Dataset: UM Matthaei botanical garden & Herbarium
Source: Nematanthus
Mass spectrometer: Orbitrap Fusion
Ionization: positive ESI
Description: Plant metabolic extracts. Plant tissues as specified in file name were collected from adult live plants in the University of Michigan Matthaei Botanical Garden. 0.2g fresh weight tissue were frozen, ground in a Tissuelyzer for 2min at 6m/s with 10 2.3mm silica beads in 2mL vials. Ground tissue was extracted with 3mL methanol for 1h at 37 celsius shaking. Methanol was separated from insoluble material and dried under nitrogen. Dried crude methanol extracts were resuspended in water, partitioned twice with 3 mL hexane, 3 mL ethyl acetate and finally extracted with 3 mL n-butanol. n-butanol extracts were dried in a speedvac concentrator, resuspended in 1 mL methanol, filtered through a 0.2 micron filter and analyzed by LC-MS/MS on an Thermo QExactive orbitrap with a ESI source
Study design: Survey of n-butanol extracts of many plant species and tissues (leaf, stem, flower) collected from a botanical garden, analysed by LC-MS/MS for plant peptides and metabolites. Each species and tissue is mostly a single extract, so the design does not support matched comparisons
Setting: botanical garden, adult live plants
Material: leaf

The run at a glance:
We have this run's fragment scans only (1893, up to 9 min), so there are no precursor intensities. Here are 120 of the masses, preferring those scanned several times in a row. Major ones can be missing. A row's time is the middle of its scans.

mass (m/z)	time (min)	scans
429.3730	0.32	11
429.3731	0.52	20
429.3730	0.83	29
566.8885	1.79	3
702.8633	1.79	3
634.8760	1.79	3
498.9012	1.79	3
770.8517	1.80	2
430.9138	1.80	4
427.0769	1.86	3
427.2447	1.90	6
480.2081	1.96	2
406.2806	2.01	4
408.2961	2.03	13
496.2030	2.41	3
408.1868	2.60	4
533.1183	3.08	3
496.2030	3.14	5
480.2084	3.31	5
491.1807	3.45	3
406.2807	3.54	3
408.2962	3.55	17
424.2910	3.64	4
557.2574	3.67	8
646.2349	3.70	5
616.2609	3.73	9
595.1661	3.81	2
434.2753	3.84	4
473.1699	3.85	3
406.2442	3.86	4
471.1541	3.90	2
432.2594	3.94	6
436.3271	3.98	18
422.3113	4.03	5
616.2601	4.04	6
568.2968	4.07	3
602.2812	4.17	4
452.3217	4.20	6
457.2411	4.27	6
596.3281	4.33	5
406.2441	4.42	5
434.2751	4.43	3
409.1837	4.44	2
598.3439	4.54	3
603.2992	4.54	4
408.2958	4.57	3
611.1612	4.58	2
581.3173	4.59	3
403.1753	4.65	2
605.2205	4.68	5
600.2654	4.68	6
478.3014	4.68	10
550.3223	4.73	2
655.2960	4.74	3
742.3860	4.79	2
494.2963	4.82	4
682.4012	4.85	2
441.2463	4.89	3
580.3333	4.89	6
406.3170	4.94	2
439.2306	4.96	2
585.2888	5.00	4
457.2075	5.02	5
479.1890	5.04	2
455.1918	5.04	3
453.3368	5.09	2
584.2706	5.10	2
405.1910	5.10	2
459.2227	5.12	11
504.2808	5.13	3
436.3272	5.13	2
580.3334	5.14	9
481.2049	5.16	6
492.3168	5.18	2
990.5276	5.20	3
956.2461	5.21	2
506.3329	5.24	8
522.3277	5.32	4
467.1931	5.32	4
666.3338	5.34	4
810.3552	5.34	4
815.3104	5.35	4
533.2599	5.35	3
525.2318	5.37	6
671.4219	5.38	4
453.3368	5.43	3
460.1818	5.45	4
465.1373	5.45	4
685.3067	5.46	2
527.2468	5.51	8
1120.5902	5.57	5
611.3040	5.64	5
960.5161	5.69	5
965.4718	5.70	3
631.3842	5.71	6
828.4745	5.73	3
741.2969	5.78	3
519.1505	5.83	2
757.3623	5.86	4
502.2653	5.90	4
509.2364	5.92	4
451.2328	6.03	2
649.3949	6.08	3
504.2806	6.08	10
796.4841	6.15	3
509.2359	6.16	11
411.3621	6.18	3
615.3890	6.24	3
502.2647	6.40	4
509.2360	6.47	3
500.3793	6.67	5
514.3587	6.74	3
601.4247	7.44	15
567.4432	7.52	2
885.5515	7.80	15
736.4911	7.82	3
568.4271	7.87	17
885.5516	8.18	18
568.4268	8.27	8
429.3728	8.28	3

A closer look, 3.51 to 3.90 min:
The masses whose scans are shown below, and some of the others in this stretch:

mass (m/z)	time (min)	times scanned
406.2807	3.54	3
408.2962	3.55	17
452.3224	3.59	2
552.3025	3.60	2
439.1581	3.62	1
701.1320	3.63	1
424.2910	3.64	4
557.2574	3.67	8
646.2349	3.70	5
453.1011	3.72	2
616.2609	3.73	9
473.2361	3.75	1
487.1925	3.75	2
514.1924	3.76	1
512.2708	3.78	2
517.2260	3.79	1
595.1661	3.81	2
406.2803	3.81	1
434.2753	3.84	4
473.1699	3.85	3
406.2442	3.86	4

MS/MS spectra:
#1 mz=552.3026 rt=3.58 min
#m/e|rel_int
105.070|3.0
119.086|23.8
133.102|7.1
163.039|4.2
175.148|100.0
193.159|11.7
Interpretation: Ion C25H46NO12+, likely [M+NH4]+ of C25H42O12; structure open.
Ranked candidates for C25H42O12 [M+NH4]+: CC1=C(C=CC(C)OC2OC(CO)C(O)C(O)C2O)C(C)(C)CC(OC2OC(CO)C(O)C(O)C2O)C1, p=23% | 3-hydroxy-beta-ionol 3-[glucosyl-(1->6)-glucoside], CC1=C(C=CC(C)O)C(C)(C)CC(OC2OC(COC3OC(CO)C(O)C(O)C3O)C(O)C(O)C2O)C1, p=6% | none of these, p=71%
Peak assignments: 193.159: C13H21O+ | 175.148: C13H19+ | 163.039: C9H7O3+ | 133.102: C10H13+ | 119.086: C9H11+

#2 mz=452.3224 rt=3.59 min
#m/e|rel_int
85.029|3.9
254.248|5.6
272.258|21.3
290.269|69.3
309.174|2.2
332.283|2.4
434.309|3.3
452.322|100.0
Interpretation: Ion C22H46NO8+, likely [M+H]+ of C22H45NO8; structure open.
Peak assignments: 452.322: C22H46NO8+ precursor | 290.269: C16H36NO3+ | 272.258: C16H34NO2+ | 254.248: C16H32NO+ | 85.029: C4H5O2+

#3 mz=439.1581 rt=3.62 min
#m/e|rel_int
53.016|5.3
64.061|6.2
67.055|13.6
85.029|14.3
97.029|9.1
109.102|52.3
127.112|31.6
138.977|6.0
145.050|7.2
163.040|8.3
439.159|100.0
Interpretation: Ion C19H28NaO10+, likely [M+Na]+ of C19H28O10; structure open. This ion alone may not settle the call.
Peak assignments: 439.159: C19H28NaO10+ precursor | 163.040: C9H7O3+ | 145.050: C6H9O4+ | 127.112: C8H15O+ | 109.102: C8H13+ | 97.029: C5H5O2+ | 85.029: C4H5O2+ | 67.055: C5H7+

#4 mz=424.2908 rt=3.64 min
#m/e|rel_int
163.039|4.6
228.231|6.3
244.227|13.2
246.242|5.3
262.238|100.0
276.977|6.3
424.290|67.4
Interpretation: Ion C20H42NO8+, likely [M+H]+ of C20H41NO8; structure open.
Peak assignments: 424.290: C20H42NO8+ precursor | 262.238: C14H32NO3+ | 246.242: C14H32NO2+ | 244.227: C14H30NO2+ | 228.231: C14H30NO+ | 163.039: C9H7O3+

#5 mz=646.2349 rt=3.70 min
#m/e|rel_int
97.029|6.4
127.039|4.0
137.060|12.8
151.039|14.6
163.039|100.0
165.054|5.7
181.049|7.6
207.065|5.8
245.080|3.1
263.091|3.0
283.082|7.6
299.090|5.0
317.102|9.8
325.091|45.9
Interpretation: Ion C28H40NO16+, likely [M+NH4]+ of C28H36O16; structure open.
Peak assignments: 325.091: C15H17O8+ | 317.102: C17H17O6+ | 283.082: C13H15O7+ | 207.065: C11H11O4+ | 181.049: C9H9O4+ | 165.054: C9H9O3+ | 163.039: C9H7O3+ | 151.039: C8H7O3+ | 137.060: C8H9O2+ | 97.029: C5H5O2+

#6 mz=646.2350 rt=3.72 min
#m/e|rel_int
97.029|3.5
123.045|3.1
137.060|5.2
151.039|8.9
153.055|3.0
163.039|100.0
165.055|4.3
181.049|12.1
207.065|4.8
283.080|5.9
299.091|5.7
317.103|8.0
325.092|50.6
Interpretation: Ion C28H40NO16+, likely [M+NH4]+ of C28H36O16; structure open.
Peak assignments: 325.092: C15H17O8+ | 317.103: C17H17O6+ | 299.091: C17H15O5+ | 283.080: C13H15O7+ | 207.065: C11H11O4+ | 181.049: C9H9O4+ | 165.055: C9H9O3+ | 163.039: C9H7O3+ | 151.039: C8H7O3+ | 137.060: C8H9O2+

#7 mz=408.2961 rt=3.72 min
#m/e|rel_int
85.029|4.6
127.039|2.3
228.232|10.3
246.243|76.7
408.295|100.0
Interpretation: Ion formula C20H42NO7+; adduct and structure open.
Peak assignments: 408.295: C20H42NO7+ precursor | 246.243: C14H32NO2+ | 228.232: C14H30NO+ | 85.029: C4H5O2+

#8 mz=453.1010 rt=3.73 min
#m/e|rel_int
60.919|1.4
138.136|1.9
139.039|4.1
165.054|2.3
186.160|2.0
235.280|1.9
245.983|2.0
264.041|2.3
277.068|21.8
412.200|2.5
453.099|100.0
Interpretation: Best ion formula, uncertain: C18H22NaO12+. A better scan would help confirm this.
Peak assignments: 453.099: C18H22NaO12+ precursor | 277.068: C12H14NaO6+ | 165.054: C9H9O3+ | 139.039: C7H7O3+

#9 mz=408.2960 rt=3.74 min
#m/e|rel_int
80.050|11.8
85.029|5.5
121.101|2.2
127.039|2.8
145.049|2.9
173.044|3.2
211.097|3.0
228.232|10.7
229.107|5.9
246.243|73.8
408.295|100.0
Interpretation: Ion formula C20H42NO7+; adduct and structure open.
Peak assignments: 408.295: C20H42NO7+ precursor | 246.243: C14H32NO2+ | 228.232: C14H30NO+ | 211.097: C11H15O4+ | 173.044: C7H9O5+ | 85.029: C4H5O2+ | 80.050: C5H6N+

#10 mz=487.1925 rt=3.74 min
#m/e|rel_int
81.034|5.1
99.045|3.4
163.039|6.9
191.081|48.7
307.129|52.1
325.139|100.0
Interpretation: Ion formula C21H31N2O11+; adduct and structure open.
Peak assignments: 325.139: C15H21N2O6+ | 307.129: C15H19N2O5+ | 191.081: C10H11N2O2+ | 163.039: C9H7O3+ | 81.034: C5H5O+

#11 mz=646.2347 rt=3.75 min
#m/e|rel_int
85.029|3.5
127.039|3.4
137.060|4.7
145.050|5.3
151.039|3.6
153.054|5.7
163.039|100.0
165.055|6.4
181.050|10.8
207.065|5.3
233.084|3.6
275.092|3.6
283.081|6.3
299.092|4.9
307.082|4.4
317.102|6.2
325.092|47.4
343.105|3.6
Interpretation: Ion C28H40NO16+, likely [M+NH4]+ of C28H36O16; structure open.
Peak assignments: 325.092: C15H17O8+ | 317.102: C17H17O6+ | 307.082: C15H15O7+ | 299.092: C17H15O5+ | 283.081: C13H15O7+ | 207.065: C11H11O4+ | 181.050: C9H9O4+ | 165.055: C9H9O3+ | 163.039: C9H7O3+ | 153.054: C8H9O3+ | 145.050: C6H9O4+ | 137.060: C8H9O2+

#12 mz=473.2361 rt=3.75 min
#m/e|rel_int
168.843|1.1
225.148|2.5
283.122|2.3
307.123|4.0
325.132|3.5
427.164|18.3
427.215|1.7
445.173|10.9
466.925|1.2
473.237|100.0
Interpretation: Ion formula C21H38NaO10+; adduct and structure open. A better scan would help confirm this.

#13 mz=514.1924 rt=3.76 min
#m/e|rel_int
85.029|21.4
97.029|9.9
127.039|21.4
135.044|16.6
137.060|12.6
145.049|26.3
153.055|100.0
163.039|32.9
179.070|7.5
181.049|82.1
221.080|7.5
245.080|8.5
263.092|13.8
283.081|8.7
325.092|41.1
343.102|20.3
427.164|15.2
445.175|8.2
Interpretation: Ion C23H32NO12+, likely [M+NH4]+ of C23H28O12; structure open.
Peak assignments: 343.102: C15H19O9+ | 325.092: C15H17O8+ | 283.081: C13H15O7+ | 263.092: C14H15O5+ | 221.080: C12H13O4+ | 181.049: C9H9O4+ | 179.070: C10H11O3+ | 163.039: C9H7O3+ | 153.055: C8H9O3+ | 145.049: C6H9O4+ | 137.060: C8H9O2+ | 135.044: C8H7O2+ | 127.039: C6H7O3+ | 97.029: C5H5O2+ | 85.029: C4H5O2+

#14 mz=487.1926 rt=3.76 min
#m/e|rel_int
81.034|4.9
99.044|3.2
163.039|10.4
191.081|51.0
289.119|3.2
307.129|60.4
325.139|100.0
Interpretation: Ion formula C21H31N2O11+; adduct and structure open.
Peak assignments: 325.139: C15H21N2O6+ | 307.129: C15H19N2O5+ | 191.081: C10H11N2O2+ | 163.039: C9H7O3+ | 81.034: C5H5O+

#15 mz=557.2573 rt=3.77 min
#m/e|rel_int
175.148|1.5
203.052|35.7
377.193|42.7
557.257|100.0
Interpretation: Appears at about the same time as scan 1, and the two masses fit one molecule, C25H42O12, as [M+NH4]+ there and [M+Na]+ here. Tentatively CC1=C(C=CC(C)OC2OC(CO)C(O)C(O)C2O)C(C)(C)CC(OC2OC(CO)C(O)C(O)C2O)C1 or a related isomer (C25H42O12, [M+Na]+). Class: Prenol lipids.
Peak assignments: 557.257: C25H42NaO12+ precursor | 377.193: C19H30NaO6+ | 203.052: C6H12NaO6+

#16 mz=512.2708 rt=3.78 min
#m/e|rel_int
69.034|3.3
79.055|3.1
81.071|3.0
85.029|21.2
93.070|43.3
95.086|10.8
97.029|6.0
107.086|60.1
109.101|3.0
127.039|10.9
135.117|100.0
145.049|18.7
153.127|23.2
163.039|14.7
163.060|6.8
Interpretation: Ion C22H42NO12+, likely [M+NH4]+ of C22H38O12; structure open. Class: Prenol lipids.
Peak assignments: 163.060: C6H11O5+ | 163.039: C9H7O3+ | 153.127: C10H17O+ | 145.049: C6H9O4+ | 135.117: C10H15+ | 127.039: C6H7O3+ | 107.086: C8H11+ | 97.029: C5H5O2+ | 95.086: C7H11+ | 93.070: C7H9+ | 85.029: C4H5O2+

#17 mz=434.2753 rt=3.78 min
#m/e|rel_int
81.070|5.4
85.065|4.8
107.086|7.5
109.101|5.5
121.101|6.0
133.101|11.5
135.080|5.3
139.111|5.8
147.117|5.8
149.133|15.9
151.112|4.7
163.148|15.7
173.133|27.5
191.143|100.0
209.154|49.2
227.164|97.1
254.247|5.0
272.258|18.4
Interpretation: Ion C21H40NO8+, likely [M+NH4]+ of C21H36O8; structure open.
Peak assignments: 272.258: C16H34NO2+ | 254.247: C16H32NO+ | 227.164: C13H23O3+ | 209.154: C13H21O2+ | 191.143: C13H19O+ | 173.133: C13H17+ | 163.148: C12H19+ | 151.112: C10H15O+ | 149.133: C11H17+ | 147.117: C11H15+ | 139.111: C9H15O+ | 135.080: C9H11O+ | 133.101: C10H13+ | 121.101: C9H13+ | 109.101: C8H13+ | 107.086: C8H11+ | 85.065: C5H9O+ | 81.070: C6H9+

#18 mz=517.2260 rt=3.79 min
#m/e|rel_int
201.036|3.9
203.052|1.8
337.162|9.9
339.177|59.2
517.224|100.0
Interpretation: Elutes with scan 16, and the two masses fit one molecule, C22H38O12, as [M+NH4]+ there and [M+Na]+ here. That would make the ion C22H38NaO12+.
Ranked candidates for C22H38O12 [M+Na]+: C=CC(C)(CCC=C(C)COC1OC(CO)C(O)C(O)C1O)OC1OC(CO)C(O)C(O)C1O (in silico), p=15% | CC(=CCOC1OC(CO)C(O)C(O)C1O)CCC=C(C)COC1OC(CO)C(O)C(O)C1O, p=13% | none of these, p=72%
Peak assignments: 517.224: C22H38NaO12+ precursor | 339.177: C16H28NaO6+ | 337.162: C16H26NaO6+ | 201.036: C6H10NaO6+

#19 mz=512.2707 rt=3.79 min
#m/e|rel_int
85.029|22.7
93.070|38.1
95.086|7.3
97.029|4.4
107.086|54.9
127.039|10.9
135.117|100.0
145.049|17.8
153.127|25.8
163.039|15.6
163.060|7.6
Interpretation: Ion C22H42NO12+, likely [M+NH4]+ of C22H38O12; structure open.
Peak assignments: 163.060: C6H11O5+ | 163.039: C9H7O3+ | 153.127: C10H17O+ | 145.049: C6H9O4+ | 135.117: C10H15+ | 127.039: C6H7O3+ | 107.086: C8H11+ | 97.029: C5H5O2+ | 95.086: C7H11+ | 93.070: C7H9+ | 85.029: C4H5O2+

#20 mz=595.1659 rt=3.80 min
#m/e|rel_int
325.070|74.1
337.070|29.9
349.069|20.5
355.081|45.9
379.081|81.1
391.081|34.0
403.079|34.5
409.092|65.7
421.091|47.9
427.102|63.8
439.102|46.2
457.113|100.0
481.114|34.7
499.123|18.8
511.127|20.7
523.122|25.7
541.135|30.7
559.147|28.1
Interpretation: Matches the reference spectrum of Vicenin 2. Formula C27H30O15, ion [M+H]+, structure C1(O)C(O)C(CO)OC(c2c(O)c(C3OC(CO)C(O)C(O)C3O)c(O)c3c(=O)cc(-c4ccc(O)cc4)oc23)C1O. Compound class: Phenylpropanoids and polyketides / Flavonoids.
Peak assignments: 559.147: C27H27O13+ (loss of 2 H2O) | 541.135: C27H25O12+ (loss of 3 H2O) | 523.122: C27H23O11+ | 499.123: C25H23O11+ | 481.114: C25H21O10+ | 457.113: C23H21O10+ | 427.102: C22H19O9+ | 355.081: C19H15O7+ | 337.070: C19H13O6+ | 325.070: C18H13O6+

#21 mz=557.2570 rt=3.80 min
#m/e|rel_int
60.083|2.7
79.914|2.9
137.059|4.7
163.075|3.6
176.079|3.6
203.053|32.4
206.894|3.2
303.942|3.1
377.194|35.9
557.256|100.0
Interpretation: This mass peaks at the same time as that of scan 1, and together they fit one molecule, C25H42O12, as [M+NH4]+ there and [M+Na]+ here. So this ion is probably C25H42NaO12+.
Ranked candidates for C25H42O12 [M+Na]+: CC1=C(C=CC(C)OC2OC(CO)C(O)C(O)C2O)C(C)(C)CC(OC2OC(CO)C(O)C(O)C2O)C1, p=36% | none of these, p=64%
Peak assignments: 557.256: C25H42NaO12+ precursor | 377.194: C19H30NaO6+ | 203.053: C6H12NaO6+ | 163.075: C10H11O2+ | 137.059: C8H9O2+

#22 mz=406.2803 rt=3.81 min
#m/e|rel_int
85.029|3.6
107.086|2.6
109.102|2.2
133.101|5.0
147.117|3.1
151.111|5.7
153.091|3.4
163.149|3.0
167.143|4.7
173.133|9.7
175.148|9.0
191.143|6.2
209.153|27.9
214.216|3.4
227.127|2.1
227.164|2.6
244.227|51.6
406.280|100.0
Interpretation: Best ion formula, uncertain: C20H40NO7+.
Ranked candidates for C20H39NO7 [M+H]+: CCCCCCCCCCCCNC(=O)COC1OC(CO)C(O)C(O)C1O, p=14% | CCCCCCCCCCCC(=O)NCCOC1OC(CO)C(O)C(O)C1O, p=9% | none of these, p=77%
Peak assignments: 406.280: C20H40NO7+ precursor | 244.227: C14H30NO2+ | 227.164: C13H23O3+ | 214.216: C13H28NO+ | 209.153: C13H21O2+ | 191.143: C13H19O+ | 175.148: C13H19+ | 173.133: C13H17+ | 167.143: C11H19O+ | 163.149: C12H19+ | 153.091: C9H13O2+ | 151.111: C10H15O+ | 147.117: C11H15+ | 133.101: C10H13+ | 109.102: C8H13+ | 107.086: C8H11+ | 85.029: C4H5O2+

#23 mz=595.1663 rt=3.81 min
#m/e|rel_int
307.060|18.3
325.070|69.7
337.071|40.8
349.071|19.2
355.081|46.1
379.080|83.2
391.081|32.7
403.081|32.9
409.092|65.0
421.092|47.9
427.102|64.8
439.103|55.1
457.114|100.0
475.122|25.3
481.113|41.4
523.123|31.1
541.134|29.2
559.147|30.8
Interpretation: Vicenin 2, C27H30O15, [M+H]+, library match (level 2). SMILES O=c1cc(-c2ccc(O)cc2)oc2c(C3OC(CO)C(O)C(O)C3O)c(O)c(C3OC(CO)C(O)C(O)C3O)c(O)c12 The isomer 5,7-dihydroxy-3-(4-hydroxyphenyl)-6,8-bis[3,4,5-trihydroxy-6-(hydroxymethyl)oxan-2-yl]chromen-4-one (O=c1c(-c2ccc(O)cc2)coc2c(C3OC(CO)C(O)C(O)C3O)c(O)c(C3OC(CO)C(O)C(O)C3O)c(O)c12) fits about as well.
Peak assignments: 541.134: C27H25O12+ (loss of 3 H2O) | 523.123: C27H23O11+ | 481.113: C25H21O10+ | 457.114: C23H21O10+ | 427.102: C22H19O9+ | 355.081: C19H15O7+ | 337.071: C19H13O6+ | 325.070: C18H13O6+ | 307.060: C18H11O5+

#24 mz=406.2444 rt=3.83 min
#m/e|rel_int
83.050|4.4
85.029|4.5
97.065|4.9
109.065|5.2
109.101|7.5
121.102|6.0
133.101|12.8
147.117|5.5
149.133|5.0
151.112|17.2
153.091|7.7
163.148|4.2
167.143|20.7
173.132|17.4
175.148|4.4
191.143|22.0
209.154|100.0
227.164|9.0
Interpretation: Ion C19H36NO8+, likely [M+NH4]+ of C19H32O8; structure open. Class: Prenol lipids.
Peak assignments: 227.164: C13H23O3+ | 209.154: C13H21O2+ | 191.143: C13H19O+ | 175.148: C13H19+ | 173.132: C13H17+ | 167.143: C11H19O+ | 163.148: C12H19+ | 153.091: C9H13O2+ | 151.112: C10H15O+ | 149.133: C11H17+ | 147.117: C11H15+ | 133.101: C10H13+ | 121.102: C9H13+ | 109.101: C8H13+ | 109.065: C7H9O+ | 97.065: C6H9O+ | 85.029: C4H5O2+ | 83.050: C5H7O+

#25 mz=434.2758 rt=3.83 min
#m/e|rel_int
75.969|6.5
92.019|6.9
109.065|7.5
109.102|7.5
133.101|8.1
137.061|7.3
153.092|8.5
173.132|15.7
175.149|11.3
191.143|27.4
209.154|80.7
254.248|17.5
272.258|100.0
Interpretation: Ion formula C21H40NO8+; adduct and structure open.
Peak assignments: 272.258: C16H34NO2+ | 254.248: C16H32NO+ | 209.154: C13H21O2+ | 191.143: C13H19O+ | 175.149: C13H19+ | 173.132: C13H17+ | 153.092: C9H13O2+ | 137.061: C8H9O2+ | 133.101: C10H13+ | 109.102: C8H13+ | 109.065: C7H9O+

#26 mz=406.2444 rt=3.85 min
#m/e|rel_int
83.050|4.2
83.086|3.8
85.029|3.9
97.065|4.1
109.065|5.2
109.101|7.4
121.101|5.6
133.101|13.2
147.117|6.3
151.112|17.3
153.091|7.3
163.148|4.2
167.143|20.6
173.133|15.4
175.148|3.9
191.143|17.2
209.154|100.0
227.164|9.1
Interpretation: Ion C19H36NO8+, likely [M+NH4]+ of C19H32O8; structure open.
Peak assignments: 227.164: C13H23O3+ | 209.154: C13H21O2+ | 191.143: C13H19O+ | 173.133: C13H17+ | 167.143: C11H19O+ | 163.148: C12H19+ | 153.091: C9H13O2+ | 151.112: C10H15O+ | 147.117: C11H15+ | 133.101: C10H13+ | 121.101: C9H13+ | 109.101: C8H13+ | 109.065: C7H9O+ | 97.065: C6H9O+ | 83.050: C5H7O+

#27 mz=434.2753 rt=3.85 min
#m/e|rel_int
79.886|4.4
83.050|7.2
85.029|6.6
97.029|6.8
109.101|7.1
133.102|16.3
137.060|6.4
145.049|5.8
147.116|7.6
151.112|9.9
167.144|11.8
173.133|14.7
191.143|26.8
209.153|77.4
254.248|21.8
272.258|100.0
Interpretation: Ion formula C21H40NO8+; adduct and structure open.
Peak assignments: 272.258: C16H34NO2+ | 254.248: C16H32NO+ | 209.153: C13H21O2+ | 191.143: C13H19O+ | 173.133: C13H17+ | 167.144: C11H19O+ | 151.112: C10H15O+ | 147.116: C11H15+ | 145.049: C6H9O4+ | 137.060: C8H9O2+ | 133.102: C10H13+ | 109.101: C8H13+ | 97.029: C5H5O2+ | 85.029: C4H5O2+ | 83.050: C5H7O+

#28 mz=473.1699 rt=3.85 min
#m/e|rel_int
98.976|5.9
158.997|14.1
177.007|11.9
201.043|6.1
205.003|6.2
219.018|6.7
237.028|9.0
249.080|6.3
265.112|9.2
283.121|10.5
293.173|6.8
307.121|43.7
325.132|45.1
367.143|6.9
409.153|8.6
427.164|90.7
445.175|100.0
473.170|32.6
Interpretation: Reads as metal adduct ion.

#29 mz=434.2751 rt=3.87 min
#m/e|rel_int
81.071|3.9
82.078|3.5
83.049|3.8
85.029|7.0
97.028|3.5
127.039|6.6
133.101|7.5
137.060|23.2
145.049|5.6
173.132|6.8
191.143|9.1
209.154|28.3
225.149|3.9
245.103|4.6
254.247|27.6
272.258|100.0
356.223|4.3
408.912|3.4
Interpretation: Ion formula C21H40NO8+; adduct and structure open.
Peak assignments: 272.258: C16H34NO2+ | 254.247: C16H32NO+ | 245.103: C11H17O6+ | 209.154: C13H21O2+ | 191.143: C13H19O+ | 173.132: C13H17+ | 145.049: C6H9O4+ | 137.060: C8H9O2+ | 133.101: C10H13+ | 127.039: C6H7O3+ | 85.029: C4H5O2+

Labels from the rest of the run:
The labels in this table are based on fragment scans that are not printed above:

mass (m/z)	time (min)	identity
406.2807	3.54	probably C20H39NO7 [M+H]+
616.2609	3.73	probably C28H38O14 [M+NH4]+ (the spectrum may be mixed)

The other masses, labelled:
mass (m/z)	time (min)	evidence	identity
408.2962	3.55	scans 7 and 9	C20H42NO7+
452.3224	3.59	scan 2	probably C22H45NO8 [M+H]+
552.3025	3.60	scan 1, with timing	probably [M+NH4]+ of the molecule that gives 557.2574 (C25H42O12)
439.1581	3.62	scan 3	probably C19H28O10 [M+Na]+
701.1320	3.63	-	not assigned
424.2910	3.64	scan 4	probably C20H41NO8 [M+H]+
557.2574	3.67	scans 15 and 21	tentatively CC1=C(C=CC(C)OC2OC(CO)C(O)C(O)C2O)C(C)(C)CC(OC2OC(CO)C(O)C(O)C2O)C1 or an isomer, C25H42O12 [M+Na]+
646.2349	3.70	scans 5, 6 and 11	probably C28H36O16 [M+NH4]+
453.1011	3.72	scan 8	tentatively C18H22NaO12+
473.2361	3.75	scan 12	probably C21H38NaO10+
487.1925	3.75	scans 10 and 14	C21H31N2O11+
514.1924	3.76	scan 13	probably C23H28O12 [M+NH4]+
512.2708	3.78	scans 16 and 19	probably C22H38O12 [M+NH4]+
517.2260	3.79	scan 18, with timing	probably [M+Na]+ of the molecule that gives 512.2708 (C22H38O12)
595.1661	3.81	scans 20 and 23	putatively Vicenin 2, C27H30O15 [M+H]+
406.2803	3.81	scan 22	tentatively C20H40NO7+
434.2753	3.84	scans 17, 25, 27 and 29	probably C21H36O8 [M+NH4]+
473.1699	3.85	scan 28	probably a metal adduct ion
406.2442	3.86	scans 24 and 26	probably C19H32O8 [M+NH4]+

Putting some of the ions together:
- At 3.67 min, 2 masses probably come from one molecule, tentatively CC1=C(C=CC(C)OC2OC(CO)C(O)C(O)C2O)C(C)(C)CC(OC2OC(CO)C(O)C(O)C2O)C1 or an isomer (C25H42O12): 557.2574 [M+Na]+ and 552.3025 [M+NH4]+.
- At 3.78 min, 2 masses probably come from one molecule, C22H38O12: 512.2708 [M+NH4]+ and 517.2260 [M+Na]+.